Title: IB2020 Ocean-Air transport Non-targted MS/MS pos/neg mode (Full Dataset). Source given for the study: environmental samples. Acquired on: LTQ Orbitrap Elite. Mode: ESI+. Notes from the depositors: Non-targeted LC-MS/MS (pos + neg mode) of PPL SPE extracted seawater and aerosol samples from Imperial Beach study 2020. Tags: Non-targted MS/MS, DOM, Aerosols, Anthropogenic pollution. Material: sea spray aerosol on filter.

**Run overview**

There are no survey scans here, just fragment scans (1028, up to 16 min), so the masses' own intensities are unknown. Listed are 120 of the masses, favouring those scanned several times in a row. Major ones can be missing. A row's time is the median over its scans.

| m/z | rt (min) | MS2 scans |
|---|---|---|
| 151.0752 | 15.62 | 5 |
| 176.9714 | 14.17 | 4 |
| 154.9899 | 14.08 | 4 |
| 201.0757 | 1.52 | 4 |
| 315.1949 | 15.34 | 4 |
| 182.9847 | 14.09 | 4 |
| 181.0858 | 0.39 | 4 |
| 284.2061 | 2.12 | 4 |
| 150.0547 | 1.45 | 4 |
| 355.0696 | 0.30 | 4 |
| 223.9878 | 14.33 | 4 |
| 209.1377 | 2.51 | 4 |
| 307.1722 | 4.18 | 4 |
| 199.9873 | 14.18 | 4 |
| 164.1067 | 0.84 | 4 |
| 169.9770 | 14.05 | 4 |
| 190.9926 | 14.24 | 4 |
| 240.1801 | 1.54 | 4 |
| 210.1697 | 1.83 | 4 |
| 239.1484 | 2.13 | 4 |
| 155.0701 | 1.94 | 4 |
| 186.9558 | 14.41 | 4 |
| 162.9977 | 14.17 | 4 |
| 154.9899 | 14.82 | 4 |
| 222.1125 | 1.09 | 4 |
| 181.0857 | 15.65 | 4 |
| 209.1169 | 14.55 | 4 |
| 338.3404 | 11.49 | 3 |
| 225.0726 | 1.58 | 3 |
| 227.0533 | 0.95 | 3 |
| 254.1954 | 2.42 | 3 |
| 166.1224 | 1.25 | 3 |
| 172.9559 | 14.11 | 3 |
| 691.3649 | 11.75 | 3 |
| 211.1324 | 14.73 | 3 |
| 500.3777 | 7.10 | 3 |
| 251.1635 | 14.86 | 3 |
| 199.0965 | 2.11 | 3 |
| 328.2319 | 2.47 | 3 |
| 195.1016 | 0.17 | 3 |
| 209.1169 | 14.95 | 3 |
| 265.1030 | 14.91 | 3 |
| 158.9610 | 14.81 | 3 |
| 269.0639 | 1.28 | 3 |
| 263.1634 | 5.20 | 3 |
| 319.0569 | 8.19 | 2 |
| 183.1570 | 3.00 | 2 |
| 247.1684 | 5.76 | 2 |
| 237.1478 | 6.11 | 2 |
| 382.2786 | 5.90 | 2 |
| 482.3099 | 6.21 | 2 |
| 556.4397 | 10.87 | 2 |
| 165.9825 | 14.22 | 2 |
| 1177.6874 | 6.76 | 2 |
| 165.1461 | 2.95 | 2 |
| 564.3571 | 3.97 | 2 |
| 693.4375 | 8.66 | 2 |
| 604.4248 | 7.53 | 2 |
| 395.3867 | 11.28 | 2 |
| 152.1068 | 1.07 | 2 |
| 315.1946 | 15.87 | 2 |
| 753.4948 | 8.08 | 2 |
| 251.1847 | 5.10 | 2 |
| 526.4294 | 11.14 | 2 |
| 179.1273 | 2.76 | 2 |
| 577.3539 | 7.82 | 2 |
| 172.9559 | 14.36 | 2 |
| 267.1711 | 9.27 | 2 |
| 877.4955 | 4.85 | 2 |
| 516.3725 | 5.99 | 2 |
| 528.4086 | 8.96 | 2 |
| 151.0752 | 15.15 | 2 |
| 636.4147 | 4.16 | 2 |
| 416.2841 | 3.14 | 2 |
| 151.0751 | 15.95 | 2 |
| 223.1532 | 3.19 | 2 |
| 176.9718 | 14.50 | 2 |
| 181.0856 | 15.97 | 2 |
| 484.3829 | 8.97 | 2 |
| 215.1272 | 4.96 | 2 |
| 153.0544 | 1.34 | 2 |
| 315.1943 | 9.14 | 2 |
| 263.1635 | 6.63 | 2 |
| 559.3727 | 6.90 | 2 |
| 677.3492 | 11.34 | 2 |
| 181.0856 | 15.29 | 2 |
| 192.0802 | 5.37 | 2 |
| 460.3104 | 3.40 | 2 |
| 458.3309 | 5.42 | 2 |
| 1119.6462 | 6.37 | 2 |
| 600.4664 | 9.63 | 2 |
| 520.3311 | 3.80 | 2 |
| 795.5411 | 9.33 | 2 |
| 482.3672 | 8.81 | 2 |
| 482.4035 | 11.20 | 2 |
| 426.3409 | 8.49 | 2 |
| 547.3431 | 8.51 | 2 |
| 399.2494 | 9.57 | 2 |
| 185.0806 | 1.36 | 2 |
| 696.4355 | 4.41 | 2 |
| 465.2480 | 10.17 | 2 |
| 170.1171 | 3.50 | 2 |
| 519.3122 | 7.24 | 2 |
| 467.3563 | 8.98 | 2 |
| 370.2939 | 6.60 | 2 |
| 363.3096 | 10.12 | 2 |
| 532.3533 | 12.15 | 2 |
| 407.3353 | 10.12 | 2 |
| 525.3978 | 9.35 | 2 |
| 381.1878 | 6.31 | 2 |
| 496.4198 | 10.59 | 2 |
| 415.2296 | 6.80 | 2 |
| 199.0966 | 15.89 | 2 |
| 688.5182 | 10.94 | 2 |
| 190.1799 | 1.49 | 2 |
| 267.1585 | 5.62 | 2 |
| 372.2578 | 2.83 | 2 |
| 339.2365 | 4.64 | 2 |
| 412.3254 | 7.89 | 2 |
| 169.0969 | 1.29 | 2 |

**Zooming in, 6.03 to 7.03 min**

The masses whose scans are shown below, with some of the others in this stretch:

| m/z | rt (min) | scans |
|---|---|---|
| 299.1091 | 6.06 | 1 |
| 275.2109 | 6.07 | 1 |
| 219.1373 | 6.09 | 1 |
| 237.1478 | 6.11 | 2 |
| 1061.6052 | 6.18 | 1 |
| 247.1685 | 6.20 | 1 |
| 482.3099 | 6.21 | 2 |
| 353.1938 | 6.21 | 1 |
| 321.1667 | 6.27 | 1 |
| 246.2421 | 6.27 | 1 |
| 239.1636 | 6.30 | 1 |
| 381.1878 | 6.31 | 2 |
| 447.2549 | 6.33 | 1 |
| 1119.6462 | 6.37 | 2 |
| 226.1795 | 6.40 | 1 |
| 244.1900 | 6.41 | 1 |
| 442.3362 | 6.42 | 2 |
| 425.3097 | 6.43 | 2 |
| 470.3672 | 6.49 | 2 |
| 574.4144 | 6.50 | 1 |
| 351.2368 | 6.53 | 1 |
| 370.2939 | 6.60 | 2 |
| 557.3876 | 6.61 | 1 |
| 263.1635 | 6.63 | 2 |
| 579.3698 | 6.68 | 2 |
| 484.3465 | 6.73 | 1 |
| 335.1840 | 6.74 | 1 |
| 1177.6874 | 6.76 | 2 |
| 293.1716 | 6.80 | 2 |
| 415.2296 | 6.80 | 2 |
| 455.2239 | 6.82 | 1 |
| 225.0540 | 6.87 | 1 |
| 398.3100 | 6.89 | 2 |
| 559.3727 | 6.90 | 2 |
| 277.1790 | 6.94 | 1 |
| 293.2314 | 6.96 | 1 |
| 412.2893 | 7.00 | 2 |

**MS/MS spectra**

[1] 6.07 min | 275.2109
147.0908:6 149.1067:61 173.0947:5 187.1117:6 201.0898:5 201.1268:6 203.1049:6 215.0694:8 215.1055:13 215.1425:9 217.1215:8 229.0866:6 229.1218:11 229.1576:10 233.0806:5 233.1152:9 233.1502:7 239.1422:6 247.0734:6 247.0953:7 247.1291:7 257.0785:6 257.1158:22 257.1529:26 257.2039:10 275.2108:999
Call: Likely formula C17H26N2O ([M+H]+, ion C17H27N2O+).

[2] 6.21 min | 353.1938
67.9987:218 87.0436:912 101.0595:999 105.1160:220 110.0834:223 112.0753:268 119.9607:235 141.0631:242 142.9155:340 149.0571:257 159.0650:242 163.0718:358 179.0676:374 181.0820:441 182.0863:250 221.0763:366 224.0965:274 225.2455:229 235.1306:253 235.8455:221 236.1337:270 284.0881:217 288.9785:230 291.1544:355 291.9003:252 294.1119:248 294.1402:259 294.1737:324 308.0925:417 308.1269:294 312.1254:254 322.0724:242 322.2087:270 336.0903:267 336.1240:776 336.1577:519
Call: Low-mass fragments fit 112.0753 C6H10NO+, 101.0595 C5H9O2+, 87.0436 C4H7O2+.

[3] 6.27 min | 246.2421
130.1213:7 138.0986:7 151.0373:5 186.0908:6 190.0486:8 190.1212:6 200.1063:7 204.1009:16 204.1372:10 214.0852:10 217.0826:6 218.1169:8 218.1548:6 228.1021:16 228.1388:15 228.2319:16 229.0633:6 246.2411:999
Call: Composition C14H32NO2+; not identified further. A better scan would help confirm this.

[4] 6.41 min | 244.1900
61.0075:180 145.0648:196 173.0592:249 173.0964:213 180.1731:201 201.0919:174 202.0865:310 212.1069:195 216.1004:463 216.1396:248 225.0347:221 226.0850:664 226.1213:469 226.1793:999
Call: Likely formula C13H25NO3 ([M+H]+, ion C13H26NO3+).

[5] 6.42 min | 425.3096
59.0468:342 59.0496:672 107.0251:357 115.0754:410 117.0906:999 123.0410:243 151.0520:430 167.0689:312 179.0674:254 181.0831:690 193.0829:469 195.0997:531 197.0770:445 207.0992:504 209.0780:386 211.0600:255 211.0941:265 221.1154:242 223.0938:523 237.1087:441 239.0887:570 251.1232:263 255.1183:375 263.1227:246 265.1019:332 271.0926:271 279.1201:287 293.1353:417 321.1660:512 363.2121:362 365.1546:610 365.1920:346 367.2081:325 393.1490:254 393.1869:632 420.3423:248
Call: Tentatively PPG (7), CC(O)COC(C)COC(C)COC(C)COC(C)COC(C)COC(C)CO or a related isomer (C21H44O8, [M+H]+).

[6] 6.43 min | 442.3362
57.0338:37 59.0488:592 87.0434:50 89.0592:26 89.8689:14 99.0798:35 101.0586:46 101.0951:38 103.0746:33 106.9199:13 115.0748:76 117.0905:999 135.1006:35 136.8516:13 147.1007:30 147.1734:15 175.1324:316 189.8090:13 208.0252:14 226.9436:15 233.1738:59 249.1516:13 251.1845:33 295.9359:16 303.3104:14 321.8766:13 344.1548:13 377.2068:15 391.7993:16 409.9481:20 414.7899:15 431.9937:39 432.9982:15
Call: [M+NH4]+ of C21H44O8, probably PPG (7), CC(O)COC(C)COC(C)COC(C)COC(C)COC(C)COC(C)CO. Likely class: Organooxygen compounds.
Peak assignments:
233.1738 = C12H25O4+
175.1324 = C9H19O3+
117.0905 = C6H13O2+
115.0748 = C6H11O2+
101.0586 = C5H9O2+
87.0434 = C4H7O2+
59.0488 = C3H7O+
Possible structures for C21H44O8 [M+NH4]+ (probability):
PPG (7), CC(O)COC(C)COC(C)COC(C)COC(C)COC(C)COC(C)CO 84%
CC(O)COCC(C)OCC(C)OCC(C)OCC(C)OCC(C)OCC(C)O 3%
none of these 13%

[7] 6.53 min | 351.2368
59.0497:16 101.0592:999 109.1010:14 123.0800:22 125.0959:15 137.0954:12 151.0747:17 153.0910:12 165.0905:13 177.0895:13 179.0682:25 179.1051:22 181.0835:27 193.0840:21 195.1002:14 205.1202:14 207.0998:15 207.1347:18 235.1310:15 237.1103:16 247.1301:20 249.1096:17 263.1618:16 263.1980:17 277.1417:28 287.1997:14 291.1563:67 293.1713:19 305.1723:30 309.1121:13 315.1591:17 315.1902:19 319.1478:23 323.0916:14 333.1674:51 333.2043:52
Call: Tentative composition C17H35O7+. This ion alone may not settle the call.
Peak assignments:
101.0592 = C5H9O2+

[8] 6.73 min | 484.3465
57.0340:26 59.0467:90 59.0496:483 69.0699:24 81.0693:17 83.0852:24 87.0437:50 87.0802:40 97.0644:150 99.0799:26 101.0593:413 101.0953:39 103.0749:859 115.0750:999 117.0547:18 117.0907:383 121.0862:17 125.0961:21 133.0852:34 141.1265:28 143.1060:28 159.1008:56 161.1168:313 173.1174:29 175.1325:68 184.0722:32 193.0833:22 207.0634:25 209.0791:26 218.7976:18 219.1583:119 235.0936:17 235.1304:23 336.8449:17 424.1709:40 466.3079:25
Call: Likely formula C23H46O9 ([M+NH4]+, ion C23H50NO9+).
Peak assignments:
219.1583 = C11H23O4+
175.1325 = C9H19O3+
161.1168 = C8H17O3+
159.1008 = C8H15O3+
117.0907 = C6H13O2+
115.0750 = C6H11O2+
103.0749 = C5H11O2+
101.0593 = C5H9O2+
97.0644 = C6H9O+
87.0802 = C5H11O+
87.0437 = C4H7O2+
59.0496 = C3H7O+

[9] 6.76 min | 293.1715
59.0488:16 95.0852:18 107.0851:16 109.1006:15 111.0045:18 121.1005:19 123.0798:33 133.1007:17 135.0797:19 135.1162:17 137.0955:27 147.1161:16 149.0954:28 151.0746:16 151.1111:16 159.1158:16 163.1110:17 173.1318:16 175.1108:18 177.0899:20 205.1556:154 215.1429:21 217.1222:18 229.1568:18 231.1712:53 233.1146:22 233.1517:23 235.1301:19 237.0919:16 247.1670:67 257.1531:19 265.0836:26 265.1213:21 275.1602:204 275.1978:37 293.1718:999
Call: Likely formula C15H26O4 ([M+Na]+, ion C15H26NaO4+).
Peak assignments:
293.1718 = C15H26NaO4+ (precursor)
275.1602 = C15H24NaO3+
235.1301 = C12H20NaO3+
233.1146 = C12H18NaO3+
231.1712 = C14H24NaO+
215.1429 = C15H19O+
205.1556 = C12H22NaO+
175.1108 = C12H15O+
173.1318 = C13H17+
163.1110 = C11H15O+
159.1158 = C12H15+
151.1111 = C10H15O+
151.0746 = C9H11O2+
149.0954 = C10H13O+
147.1161 = C11H15+
137.0955 = C9H13O+
135.1162 = C10H15+
135.0797 = C9H11O+
133.1007 = C10H13+
123.0798 = C8H11O+
121.1005 = C9H13+
111.0045 = C3H4NaO3+
109.1006 = C8H13+
107.0851 = C8H11+
95.0852 = C7H11+
59.0488 = C3H7O+

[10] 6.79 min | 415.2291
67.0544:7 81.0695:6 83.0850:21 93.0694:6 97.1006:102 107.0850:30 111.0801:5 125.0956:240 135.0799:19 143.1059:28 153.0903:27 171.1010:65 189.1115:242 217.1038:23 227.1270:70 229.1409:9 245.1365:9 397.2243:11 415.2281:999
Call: Candidate ion formulas, none certain: C19H36NaO8+ 0.58. Top candidate: [M+Na]+ of C19H36O8. If C19H36NaO8+: assigned ions: 227.1270 C12H19O4+, 217.1038 C8H18NaO5+, 189.1115 C9H17O4+, 171.1010 C9H15O3+, 153.0903 C9H13O2+, 143.1059 C8H15O2+, 135.0799 C9H11O+, 125.0956 C8H13O+, 107.0850 C8H11+, 97.1006 C7H13+, 83.0850 C6H11+.

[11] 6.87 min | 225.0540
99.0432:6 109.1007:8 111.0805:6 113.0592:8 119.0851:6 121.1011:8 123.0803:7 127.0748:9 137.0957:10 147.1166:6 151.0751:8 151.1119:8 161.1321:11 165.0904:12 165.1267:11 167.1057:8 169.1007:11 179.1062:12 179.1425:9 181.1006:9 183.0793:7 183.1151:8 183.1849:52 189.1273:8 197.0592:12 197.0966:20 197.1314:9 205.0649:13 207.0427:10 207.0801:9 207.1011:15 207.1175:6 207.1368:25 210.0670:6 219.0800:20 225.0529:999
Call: Mass differences fit H2O to 207.0427, CO to 197.0592. Low-mass fragments fit 151.0751 C9H11O2+.

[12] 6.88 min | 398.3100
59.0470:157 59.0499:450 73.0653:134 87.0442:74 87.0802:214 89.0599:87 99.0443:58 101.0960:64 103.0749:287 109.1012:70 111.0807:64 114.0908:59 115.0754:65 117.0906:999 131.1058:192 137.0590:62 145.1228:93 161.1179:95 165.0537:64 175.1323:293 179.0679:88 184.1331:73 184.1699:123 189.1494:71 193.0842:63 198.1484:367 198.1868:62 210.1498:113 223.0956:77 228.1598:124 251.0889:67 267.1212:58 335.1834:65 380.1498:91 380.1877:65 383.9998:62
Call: Composition C19H44NO7+; not identified further. Likely class: Organooxygen compounds.
Peak assignments:
198.1484 = C11H20NO2+
184.1331 = C10H18NO2+
175.1323 = C9H19O3+
137.0590 = C8H9O2+
131.1058 = C7H15O2+
117.0906 = C6H13O2+
115.0754 = C6H11O2+
111.0807 = C7H11O+
109.1012 = C8H13+
103.0749 = C5H11O2+
101.0960 = C6H13O+
99.0443 = C5H7O2+
89.0599 = C4H9O2+
87.0802 = C5H11O+
87.0442 = C4H7O2+
73.0653 = C4H9O+
59.0499 = C3H7O+

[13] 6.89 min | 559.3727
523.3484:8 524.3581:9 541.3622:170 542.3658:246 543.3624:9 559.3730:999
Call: Tentative composition C32H51N2O6+. A better scan would help confirm this.

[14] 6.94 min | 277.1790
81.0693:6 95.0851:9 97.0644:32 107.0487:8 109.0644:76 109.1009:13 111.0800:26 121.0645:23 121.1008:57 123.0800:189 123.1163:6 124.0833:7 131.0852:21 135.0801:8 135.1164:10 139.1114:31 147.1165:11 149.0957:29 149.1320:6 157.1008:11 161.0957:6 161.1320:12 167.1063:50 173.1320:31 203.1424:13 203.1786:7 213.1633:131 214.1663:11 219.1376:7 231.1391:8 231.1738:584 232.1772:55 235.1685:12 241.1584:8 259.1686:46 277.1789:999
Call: Tentatively 13-Keto-8(14)-Podocarpen-18-oic acid, CC1(C(=O)O)CCCC2(C)C3CCC(=O)C=C3CCC12 (C17H24O3, [M+H]+).
Peak assignments:
277.1789 = C17H25O3+ (precursor)
259.1686 = C17H23O2+
231.1738 = C16H23O+
213.1633 = C16H21+
173.1320 = C13H17+
167.1063 = C10H15O2+
149.0957 = C10H13O+
139.1114 = C9H15O+
123.0800 = C8H11O+
121.1008 = C9H13+
121.0645 = C8H9O+
111.0800 = C7H11O+
109.0644 = C7H9O+
97.0644 = C6H9O+
Possible structures for C17H24O3 [M+H]+ (probability):
13-Keto-8(14)-Podocarpen-18-oic acid, CC1(C(=O)O)CCCC2(C)C3CCC(=O)C=C3CCC12 60%
CC1(C(=O)O)CCC2C(CCC3=CC(=O)CCC32C)C1 4%
CC(C)=C1CC(C)(C(=O)O)C23CCCC12CC(=O)CC3 3%
none of these 33%

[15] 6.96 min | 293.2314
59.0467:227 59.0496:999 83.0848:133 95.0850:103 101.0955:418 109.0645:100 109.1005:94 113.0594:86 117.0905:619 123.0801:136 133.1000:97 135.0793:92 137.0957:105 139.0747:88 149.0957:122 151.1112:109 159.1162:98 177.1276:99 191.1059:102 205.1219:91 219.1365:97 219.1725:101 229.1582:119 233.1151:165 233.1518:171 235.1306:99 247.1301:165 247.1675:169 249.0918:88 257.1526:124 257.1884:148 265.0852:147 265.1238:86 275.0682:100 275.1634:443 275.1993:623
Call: Tentative composition C15H33O5+.
Peak assignments:
177.1276 = C12H17O+
159.1162 = C12H15+
151.1112 = C10H15O+
149.0957 = C10H13O+
139.0747 = C8H11O2+
137.0957 = C9H13O+
135.0793 = C9H11O+
133.1000 = C10H13+
123.0801 = C8H11O+
117.0905 = C6H13O2+
113.0594 = C6H9O2+
109.1005 = C8H13+
109.0645 = C7H9O+
101.0955 = C6H13O+
95.0850 = C7H11+
83.0848 = C6H11+
59.0496 = C3H7O+
Possible structures for C15H32O5 [M+H]+ (probability):
CC(O)COC(C)COC(C)COC(C)COC(C)C 24%
CCCOCC(C)OCC(C)OCC(C)OCC(C)O 4%
CC(C)OC(C)COC(C)COC(C)COC(C)CO 4%
2-[2-[2-(2-propoxypropoxy)propoxy]propoxy]propan-1-ol, CCCOC(C)COC(C)COC(C)COC(C)CO (in silico) 3%
none of these 65%

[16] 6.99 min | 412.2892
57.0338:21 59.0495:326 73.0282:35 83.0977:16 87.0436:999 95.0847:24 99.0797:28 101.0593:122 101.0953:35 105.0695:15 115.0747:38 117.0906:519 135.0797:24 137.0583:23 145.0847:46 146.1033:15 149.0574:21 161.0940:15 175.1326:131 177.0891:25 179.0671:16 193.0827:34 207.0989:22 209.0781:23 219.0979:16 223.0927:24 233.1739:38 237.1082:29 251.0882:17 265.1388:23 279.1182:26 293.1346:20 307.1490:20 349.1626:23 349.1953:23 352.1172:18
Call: Likely formula C19H38O8 ([M+NH4]+, ion C19H42NO8+).
Peak assignments:
175.1326 = C9H19O3+
145.0847 = C7H13O3+
117.0906 = C6H13O2+
101.0593 = C5H9O2+
87.0436 = C4H7O2+
59.0495 = C3H7O+

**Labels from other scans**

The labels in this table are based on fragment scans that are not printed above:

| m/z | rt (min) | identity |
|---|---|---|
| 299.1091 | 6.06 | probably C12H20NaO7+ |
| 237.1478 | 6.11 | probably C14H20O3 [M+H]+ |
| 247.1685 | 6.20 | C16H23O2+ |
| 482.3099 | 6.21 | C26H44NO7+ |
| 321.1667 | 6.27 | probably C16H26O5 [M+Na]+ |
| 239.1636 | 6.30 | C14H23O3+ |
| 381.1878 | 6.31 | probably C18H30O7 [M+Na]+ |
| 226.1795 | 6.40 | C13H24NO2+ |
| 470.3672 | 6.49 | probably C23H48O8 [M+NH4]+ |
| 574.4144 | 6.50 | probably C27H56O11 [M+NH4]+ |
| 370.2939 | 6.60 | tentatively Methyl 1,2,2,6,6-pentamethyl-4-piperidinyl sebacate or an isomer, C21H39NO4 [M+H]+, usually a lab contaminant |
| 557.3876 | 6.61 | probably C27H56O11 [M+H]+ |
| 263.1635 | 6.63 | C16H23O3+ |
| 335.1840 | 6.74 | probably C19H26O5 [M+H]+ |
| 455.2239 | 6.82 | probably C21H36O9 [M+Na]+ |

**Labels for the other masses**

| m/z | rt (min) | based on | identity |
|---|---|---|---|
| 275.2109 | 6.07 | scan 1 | probably C17H26N2O [M+H]+ |
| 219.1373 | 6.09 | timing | probably [M+H-H2O]+ of the molecule that gives 237.1478 (C14H20O3) |
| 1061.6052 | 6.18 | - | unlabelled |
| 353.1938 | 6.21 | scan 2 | unlabelled |
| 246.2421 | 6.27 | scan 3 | probably C14H32NO2+ |
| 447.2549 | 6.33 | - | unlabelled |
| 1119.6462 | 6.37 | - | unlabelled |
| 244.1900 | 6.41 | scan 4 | probably C13H25NO3 [M+H]+ |
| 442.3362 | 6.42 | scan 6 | likely PPG (7), C21H44O8 [M+NH4]+, usually a lab contaminant |
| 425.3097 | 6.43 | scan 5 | tentatively PPG (7) or an isomer, C21H44O8 [M+H]+, usually a lab contaminant |
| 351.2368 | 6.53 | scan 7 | tentatively C17H35O7+ |
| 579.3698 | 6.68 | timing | probably [M+Na]+ of the molecule that gives 557.3876 (C27H56O11) |
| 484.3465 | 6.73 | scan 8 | probably C23H46O9 [M+NH4]+ |
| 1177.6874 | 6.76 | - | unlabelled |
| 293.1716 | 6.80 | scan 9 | probably C15H26O4 [M+Na]+ |
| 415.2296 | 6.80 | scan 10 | unlabelled |
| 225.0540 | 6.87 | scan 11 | unlabelled |
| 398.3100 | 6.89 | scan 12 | C19H44NO7+ |
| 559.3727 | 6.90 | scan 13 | tentatively C32H51N2O6+ |
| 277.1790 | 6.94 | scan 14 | tentatively 13-Keto-8(14)-Podocarpen-18-oic acid, C17H24O3 [M+H]+ |
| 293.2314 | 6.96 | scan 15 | tentatively C15H33O5+ |
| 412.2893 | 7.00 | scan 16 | probably C19H38O8 [M+NH4]+ |

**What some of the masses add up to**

- At 6.11 min, 2 masses probably come from one molecule, C14H20O3: 237.1478 [M+H]+ and 219.1373 [M+H-H2O]+.
- At 6.61 min, 2 masses probably come from one molecule, C27H56O11: 557.3876 [M+H]+ and 579.3698 [M+Na]+.